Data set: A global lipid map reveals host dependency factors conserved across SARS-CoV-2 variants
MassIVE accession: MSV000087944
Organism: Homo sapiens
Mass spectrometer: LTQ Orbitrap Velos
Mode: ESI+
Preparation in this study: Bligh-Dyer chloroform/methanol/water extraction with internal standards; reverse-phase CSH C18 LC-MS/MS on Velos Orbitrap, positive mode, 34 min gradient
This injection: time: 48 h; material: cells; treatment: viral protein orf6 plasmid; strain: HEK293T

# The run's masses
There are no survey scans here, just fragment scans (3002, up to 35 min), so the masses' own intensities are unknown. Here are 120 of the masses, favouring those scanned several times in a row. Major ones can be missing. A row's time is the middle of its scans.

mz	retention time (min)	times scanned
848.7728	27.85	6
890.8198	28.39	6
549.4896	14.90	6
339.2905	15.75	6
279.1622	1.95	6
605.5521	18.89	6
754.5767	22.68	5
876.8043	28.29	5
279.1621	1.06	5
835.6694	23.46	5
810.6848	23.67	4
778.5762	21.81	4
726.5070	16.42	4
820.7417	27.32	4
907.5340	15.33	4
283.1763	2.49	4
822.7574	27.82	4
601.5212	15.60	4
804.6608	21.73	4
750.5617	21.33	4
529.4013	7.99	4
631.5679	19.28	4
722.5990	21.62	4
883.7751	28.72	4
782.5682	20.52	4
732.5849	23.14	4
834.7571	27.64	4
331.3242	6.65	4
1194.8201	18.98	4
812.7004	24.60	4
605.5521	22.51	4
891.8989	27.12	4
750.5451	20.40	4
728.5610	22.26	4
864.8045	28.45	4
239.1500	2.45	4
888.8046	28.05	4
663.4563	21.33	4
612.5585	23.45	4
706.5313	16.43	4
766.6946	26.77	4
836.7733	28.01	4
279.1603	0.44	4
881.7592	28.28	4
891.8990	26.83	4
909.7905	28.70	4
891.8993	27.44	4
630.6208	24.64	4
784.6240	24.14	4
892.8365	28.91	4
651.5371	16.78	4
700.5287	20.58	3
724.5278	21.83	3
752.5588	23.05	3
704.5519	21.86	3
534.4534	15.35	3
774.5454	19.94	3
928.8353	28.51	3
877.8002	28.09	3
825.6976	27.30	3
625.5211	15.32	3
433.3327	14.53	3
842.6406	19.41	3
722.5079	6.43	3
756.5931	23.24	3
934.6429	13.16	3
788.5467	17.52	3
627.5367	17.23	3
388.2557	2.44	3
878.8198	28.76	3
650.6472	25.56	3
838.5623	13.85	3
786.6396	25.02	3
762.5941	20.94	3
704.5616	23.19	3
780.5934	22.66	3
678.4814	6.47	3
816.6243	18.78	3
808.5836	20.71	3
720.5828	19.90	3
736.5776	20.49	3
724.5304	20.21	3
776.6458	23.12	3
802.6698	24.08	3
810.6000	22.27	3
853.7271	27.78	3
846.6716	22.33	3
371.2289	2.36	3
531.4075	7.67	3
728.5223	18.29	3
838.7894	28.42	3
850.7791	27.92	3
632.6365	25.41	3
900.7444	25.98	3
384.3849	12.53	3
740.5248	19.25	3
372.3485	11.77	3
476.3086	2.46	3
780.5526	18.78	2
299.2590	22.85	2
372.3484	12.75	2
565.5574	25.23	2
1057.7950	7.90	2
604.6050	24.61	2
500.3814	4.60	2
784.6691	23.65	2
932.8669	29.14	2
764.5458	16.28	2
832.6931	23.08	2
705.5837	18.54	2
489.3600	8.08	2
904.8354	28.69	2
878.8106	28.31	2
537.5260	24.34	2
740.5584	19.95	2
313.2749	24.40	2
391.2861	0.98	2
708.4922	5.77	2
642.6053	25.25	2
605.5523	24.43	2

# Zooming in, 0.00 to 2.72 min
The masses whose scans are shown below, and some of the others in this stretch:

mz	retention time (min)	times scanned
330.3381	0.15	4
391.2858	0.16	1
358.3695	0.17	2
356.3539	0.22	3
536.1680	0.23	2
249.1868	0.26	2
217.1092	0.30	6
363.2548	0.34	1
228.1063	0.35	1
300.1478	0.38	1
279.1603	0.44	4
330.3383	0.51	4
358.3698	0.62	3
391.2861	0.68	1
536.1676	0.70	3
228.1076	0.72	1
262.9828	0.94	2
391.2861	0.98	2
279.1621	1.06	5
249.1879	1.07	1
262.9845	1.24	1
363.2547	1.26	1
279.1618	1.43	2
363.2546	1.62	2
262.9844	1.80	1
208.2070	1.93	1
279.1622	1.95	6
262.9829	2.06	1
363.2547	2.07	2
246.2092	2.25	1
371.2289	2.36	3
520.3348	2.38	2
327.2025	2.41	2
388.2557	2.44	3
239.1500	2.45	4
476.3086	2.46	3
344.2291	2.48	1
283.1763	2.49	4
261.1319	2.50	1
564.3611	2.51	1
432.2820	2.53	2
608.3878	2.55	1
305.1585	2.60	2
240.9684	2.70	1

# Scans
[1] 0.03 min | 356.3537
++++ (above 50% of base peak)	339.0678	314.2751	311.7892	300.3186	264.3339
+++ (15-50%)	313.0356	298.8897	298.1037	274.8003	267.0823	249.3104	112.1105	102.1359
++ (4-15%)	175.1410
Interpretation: Tentative composition C22H46NO2+. Much of the strong signal is not assigned to this ion.

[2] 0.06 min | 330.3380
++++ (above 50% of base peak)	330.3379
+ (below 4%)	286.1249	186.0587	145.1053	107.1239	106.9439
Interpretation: Tentative composition C20H44NO2+.

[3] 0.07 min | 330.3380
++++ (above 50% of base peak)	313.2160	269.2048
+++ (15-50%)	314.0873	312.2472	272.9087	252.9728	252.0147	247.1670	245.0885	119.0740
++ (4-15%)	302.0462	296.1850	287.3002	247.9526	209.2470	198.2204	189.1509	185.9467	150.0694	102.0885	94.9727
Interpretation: Tentative composition C20H44NO2+. A better scan would help confirm this. Much of the strong signal is not assigned to this ion.

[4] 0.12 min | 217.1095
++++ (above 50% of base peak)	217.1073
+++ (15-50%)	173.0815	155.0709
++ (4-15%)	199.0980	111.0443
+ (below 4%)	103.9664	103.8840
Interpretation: Neutral losses: H2O to 199.0980. Fragments with one fitting formula: 173.0815 C8H13O4+, 155.0709 C8H11O3+.

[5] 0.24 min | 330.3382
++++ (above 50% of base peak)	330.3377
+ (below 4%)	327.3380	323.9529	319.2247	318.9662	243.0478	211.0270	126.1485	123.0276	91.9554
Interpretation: Tentative composition C20H44NO2+.

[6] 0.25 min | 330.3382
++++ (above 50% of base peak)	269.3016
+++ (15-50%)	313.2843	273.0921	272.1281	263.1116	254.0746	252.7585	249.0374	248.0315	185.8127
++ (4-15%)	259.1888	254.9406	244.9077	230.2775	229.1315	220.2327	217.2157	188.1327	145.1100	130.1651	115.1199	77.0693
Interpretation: Tentative composition C20H44NO2+. A better scan would help confirm this. Much of the strong signal is not assigned to this ion.

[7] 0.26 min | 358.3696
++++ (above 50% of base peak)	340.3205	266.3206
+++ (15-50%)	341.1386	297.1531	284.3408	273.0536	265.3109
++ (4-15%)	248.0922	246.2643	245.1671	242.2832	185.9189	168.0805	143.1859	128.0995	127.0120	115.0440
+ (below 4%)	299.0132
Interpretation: Tentative composition C22H48NO2+. A better scan would help confirm this. Much of the strong signal is not assigned to this ion.

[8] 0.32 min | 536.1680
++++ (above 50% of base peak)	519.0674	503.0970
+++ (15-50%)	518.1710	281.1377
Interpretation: Reads as siloxane background ion. A better scan would help confirm this. Estimated probability 0.90.

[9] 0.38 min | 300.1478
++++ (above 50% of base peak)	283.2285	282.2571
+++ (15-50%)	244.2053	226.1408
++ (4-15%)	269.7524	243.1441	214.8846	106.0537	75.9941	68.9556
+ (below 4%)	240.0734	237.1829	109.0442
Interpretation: Tentative composition C14H23ClN3O2+. A better scan would help confirm this. Much of the strong signal is not assigned to this ion.

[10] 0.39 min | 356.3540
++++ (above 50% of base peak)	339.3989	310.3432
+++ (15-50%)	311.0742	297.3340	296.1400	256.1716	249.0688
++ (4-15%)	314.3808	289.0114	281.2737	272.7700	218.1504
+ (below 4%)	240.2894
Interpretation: Tentative composition C22H46NO2+. A better scan would help confirm this. Much of the strong signal is not assigned to this ion.

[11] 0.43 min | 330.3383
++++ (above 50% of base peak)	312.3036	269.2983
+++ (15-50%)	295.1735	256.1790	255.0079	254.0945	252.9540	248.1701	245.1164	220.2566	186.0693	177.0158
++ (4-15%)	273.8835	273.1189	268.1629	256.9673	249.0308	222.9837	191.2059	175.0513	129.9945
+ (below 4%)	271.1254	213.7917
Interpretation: Tentative composition C20H44NO2+. A better scan would help confirm this. Much of the strong signal is not assigned to this ion.

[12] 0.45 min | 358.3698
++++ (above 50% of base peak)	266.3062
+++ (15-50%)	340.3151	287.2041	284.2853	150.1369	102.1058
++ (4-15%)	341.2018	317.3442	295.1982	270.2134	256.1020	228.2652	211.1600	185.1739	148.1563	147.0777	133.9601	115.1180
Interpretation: The ion is C22H48NO2+. A better scan would help confirm this. Much of the strong signal is not assigned to this ion.

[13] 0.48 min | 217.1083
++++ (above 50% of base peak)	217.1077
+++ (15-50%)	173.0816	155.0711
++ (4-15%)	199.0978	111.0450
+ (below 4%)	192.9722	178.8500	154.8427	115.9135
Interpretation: Neutral losses: H2O to 199.0978. Candidate ion formulas, none certain: C10H17O5+ 0.83. The first would be C10H16O5 as [M+H]+. Assuming C10H17O5+: assigned ions: 199.0978 C10H15O4+, 173.0816 C8H13O4+, 155.0711 C8H11O3+, 111.0450 C6H7O2+.

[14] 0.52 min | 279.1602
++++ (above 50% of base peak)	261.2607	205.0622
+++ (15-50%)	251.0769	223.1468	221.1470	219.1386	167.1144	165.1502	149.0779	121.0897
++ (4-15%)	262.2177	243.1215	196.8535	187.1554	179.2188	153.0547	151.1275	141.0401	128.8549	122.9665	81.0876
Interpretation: Neutral losses: C2H4O2 to 219.1386. Fragments with one fitting formula: 153.0547 C8H9O3+.

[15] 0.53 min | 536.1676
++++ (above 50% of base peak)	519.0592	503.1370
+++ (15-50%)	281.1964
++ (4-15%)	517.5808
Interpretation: Reads as siloxane background ion. A better scan would help confirm this. Estimated probability 0.93.

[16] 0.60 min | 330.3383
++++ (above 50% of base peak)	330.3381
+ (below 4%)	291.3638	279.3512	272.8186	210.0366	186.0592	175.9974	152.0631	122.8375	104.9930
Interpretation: The ion is C20H44NO2+. A better scan would help confirm this.

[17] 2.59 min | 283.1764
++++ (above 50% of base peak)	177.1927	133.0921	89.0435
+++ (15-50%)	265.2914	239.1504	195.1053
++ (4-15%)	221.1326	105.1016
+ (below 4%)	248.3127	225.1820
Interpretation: Tentative composition C12H27O7+. A better scan would help confirm this. Much of the strong signal is not assigned to this ion.

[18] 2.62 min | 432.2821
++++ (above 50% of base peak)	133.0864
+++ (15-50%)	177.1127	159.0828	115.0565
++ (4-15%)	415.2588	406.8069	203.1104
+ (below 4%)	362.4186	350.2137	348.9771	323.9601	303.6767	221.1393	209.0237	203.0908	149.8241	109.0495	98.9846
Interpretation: [M+NH4]+ of C18H38O10, probably Nonaethylene glycol, OCCOCCOCCOCCOCCOCCOCCOCCOCCO. Estimated probability 0.73. Class: Organooxygen compounds. A better scan would help confirm this.
Assigned peaks:
- 133.0864 = C6H13O3+ (*CCOCCOCCO)
- 177.1127 = C8H17O4+ (*CCOCCOCCOCCO)
Chance of each structure for C18H38O10 [M+NH4]+:
- Nonaethylene glycol, OCCOCCOCCOCCOCCOCCOCCOCCOCCO: 73%
- not listed: 27%

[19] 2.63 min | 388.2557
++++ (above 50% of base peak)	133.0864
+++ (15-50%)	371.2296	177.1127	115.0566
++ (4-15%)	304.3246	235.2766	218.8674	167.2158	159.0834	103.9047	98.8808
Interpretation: [M+NH4]+ of C16H34O9, probably Octaethylene glycol, OCCOCCOCCOCCOCCOCCOCCOCCO. A better scan would help confirm this. Estimated probability 0.72.
Assigned peaks:
- 133.0864 = C6H13O3+ (*CCOCCOCCO)
- 177.1127 = C8H17O4+ (*CCOCCOCCOCCO)
- 371.2296 = C16H35O9+ (loss of NH3)
Chance of each structure for C16H34O9 [M+NH4]+:
- Octaethylene glycol, OCCOCCOCCOCCOCCOCCOCCOCCO: 72%
- not listed: 28%

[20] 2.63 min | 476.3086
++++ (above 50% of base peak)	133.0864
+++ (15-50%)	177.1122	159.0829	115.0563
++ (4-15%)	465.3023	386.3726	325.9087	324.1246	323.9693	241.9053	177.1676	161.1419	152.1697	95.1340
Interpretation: [M+NH4]+ of C20H42O11, probably decaethylene glycol, OCCOCCOCCOCCOCCOCCOCCOCCOCCOCCO. A better scan would help confirm this. Estimated probability 0.72.
Assigned peaks:
- 133.0864 = C6H13O3+ (*CCOCCOCCO)
- 177.1122 = C8H17O4+ (*CCOCCOCCOCCO)
Chance of each structure for C20H42O11 [M+NH4]+:
- decaethylene glycol, OCCOCCOCCOCCOCCOCCOCCOCCOCCOCCO: 72%
- not listed: 28%

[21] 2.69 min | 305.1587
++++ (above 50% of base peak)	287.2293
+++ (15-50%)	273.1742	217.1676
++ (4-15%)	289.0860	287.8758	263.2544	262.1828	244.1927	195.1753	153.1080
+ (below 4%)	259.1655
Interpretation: Tentative composition C12H26NaO7+. Another ion of the same compound would help confirm this. Much of the strong signal is not assigned to this ion.

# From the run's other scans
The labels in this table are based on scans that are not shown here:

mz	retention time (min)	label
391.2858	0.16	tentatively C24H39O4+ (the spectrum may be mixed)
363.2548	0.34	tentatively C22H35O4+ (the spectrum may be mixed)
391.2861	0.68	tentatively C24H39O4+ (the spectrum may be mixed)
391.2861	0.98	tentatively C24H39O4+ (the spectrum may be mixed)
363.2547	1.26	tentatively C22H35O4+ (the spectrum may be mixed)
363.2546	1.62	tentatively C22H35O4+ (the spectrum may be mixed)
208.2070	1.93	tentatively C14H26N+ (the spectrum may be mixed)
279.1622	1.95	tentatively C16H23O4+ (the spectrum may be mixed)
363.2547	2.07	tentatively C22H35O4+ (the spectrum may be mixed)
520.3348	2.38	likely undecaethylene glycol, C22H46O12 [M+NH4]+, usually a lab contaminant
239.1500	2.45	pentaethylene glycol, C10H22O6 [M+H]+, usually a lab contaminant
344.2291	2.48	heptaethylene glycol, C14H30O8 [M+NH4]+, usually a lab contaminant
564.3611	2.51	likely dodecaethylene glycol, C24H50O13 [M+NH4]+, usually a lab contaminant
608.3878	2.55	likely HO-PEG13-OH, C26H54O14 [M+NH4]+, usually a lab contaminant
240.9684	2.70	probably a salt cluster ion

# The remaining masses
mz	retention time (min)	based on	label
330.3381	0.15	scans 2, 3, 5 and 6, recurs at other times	tentatively C20H44NO2+ (perhaps background, or a peak's tail)
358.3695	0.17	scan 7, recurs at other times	tentatively C22H48NO2+ (the spectrum may be mixed) (perhaps background, or a peak's tail)
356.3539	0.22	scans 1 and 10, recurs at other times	tentatively C22H46NO2+ (the spectrum may be mixed) (perhaps background, or a peak's tail)
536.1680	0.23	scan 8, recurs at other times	probably a siloxane background ion (perhaps background, or a peak's tail)
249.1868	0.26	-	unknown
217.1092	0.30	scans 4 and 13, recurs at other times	unknown (perhaps background, or a peak's tail)
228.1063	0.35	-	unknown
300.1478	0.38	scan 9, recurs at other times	tentatively C14H23ClN3O2+ (the spectrum may be mixed) (perhaps background, or a peak's tail)
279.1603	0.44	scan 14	unknown
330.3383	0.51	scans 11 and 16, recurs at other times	tentatively C20H44NO2+ (the spectrum may be mixed) (perhaps background, or a peak's tail)
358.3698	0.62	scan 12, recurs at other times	probably C22H48NO2+ (the spectrum may be mixed) (perhaps background, or a peak's tail)
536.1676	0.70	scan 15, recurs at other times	probably a siloxane background ion (perhaps background, or a peak's tail)
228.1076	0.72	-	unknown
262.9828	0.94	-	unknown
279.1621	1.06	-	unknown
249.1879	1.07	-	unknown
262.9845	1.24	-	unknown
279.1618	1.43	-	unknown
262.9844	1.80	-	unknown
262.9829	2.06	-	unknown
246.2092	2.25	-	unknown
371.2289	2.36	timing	probably [M+H]+ of the molecule that gives 388.2557 (likely Octaethylene glycol), usually a lab contaminant
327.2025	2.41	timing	probably [M+H]+ of the molecule that gives 344.2291 (heptaethylene glycol), usually a lab contaminant
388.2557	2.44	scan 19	likely Octaethylene glycol, C16H34O9 [M+NH4]+, usually a lab contaminant
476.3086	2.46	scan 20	likely decaethylene glycol, C20H42O11 [M+NH4]+, usually a lab contaminant
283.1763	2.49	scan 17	tentatively C12H27O7+ (the spectrum may be mixed)
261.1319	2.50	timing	probably [M+Na]+ of the molecule that gives 239.1500 (pentaethylene glycol), usually a lab contaminant
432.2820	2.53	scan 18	likely Nonaethylene glycol, C18H38O10 [M+NH4]+, usually a lab contaminant
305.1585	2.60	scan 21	tentatively C12H26NaO7+ (the spectrum may be mixed)

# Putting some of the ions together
- At 2.44 min, 2 masses probably come from one molecule, likely Octaethylene glycol (C16H34O9), usually a lab contaminant: 388.2557 [M+NH4]+ and 371.2289 [M+H]+.
- At 2.45 min, 2 masses probably come from one molecule, pentaethylene glycol (C10H22O6), usually a lab contaminant: 239.1500 [M+H]+ and 261.1319 [M+Na]+.
- At 2.48 min, 2 masses probably come from one molecule, heptaethylene glycol (C14H30O8), usually a lab contaminant: 344.2291 [M+NH4]+ and 327.2025 [M+H]+.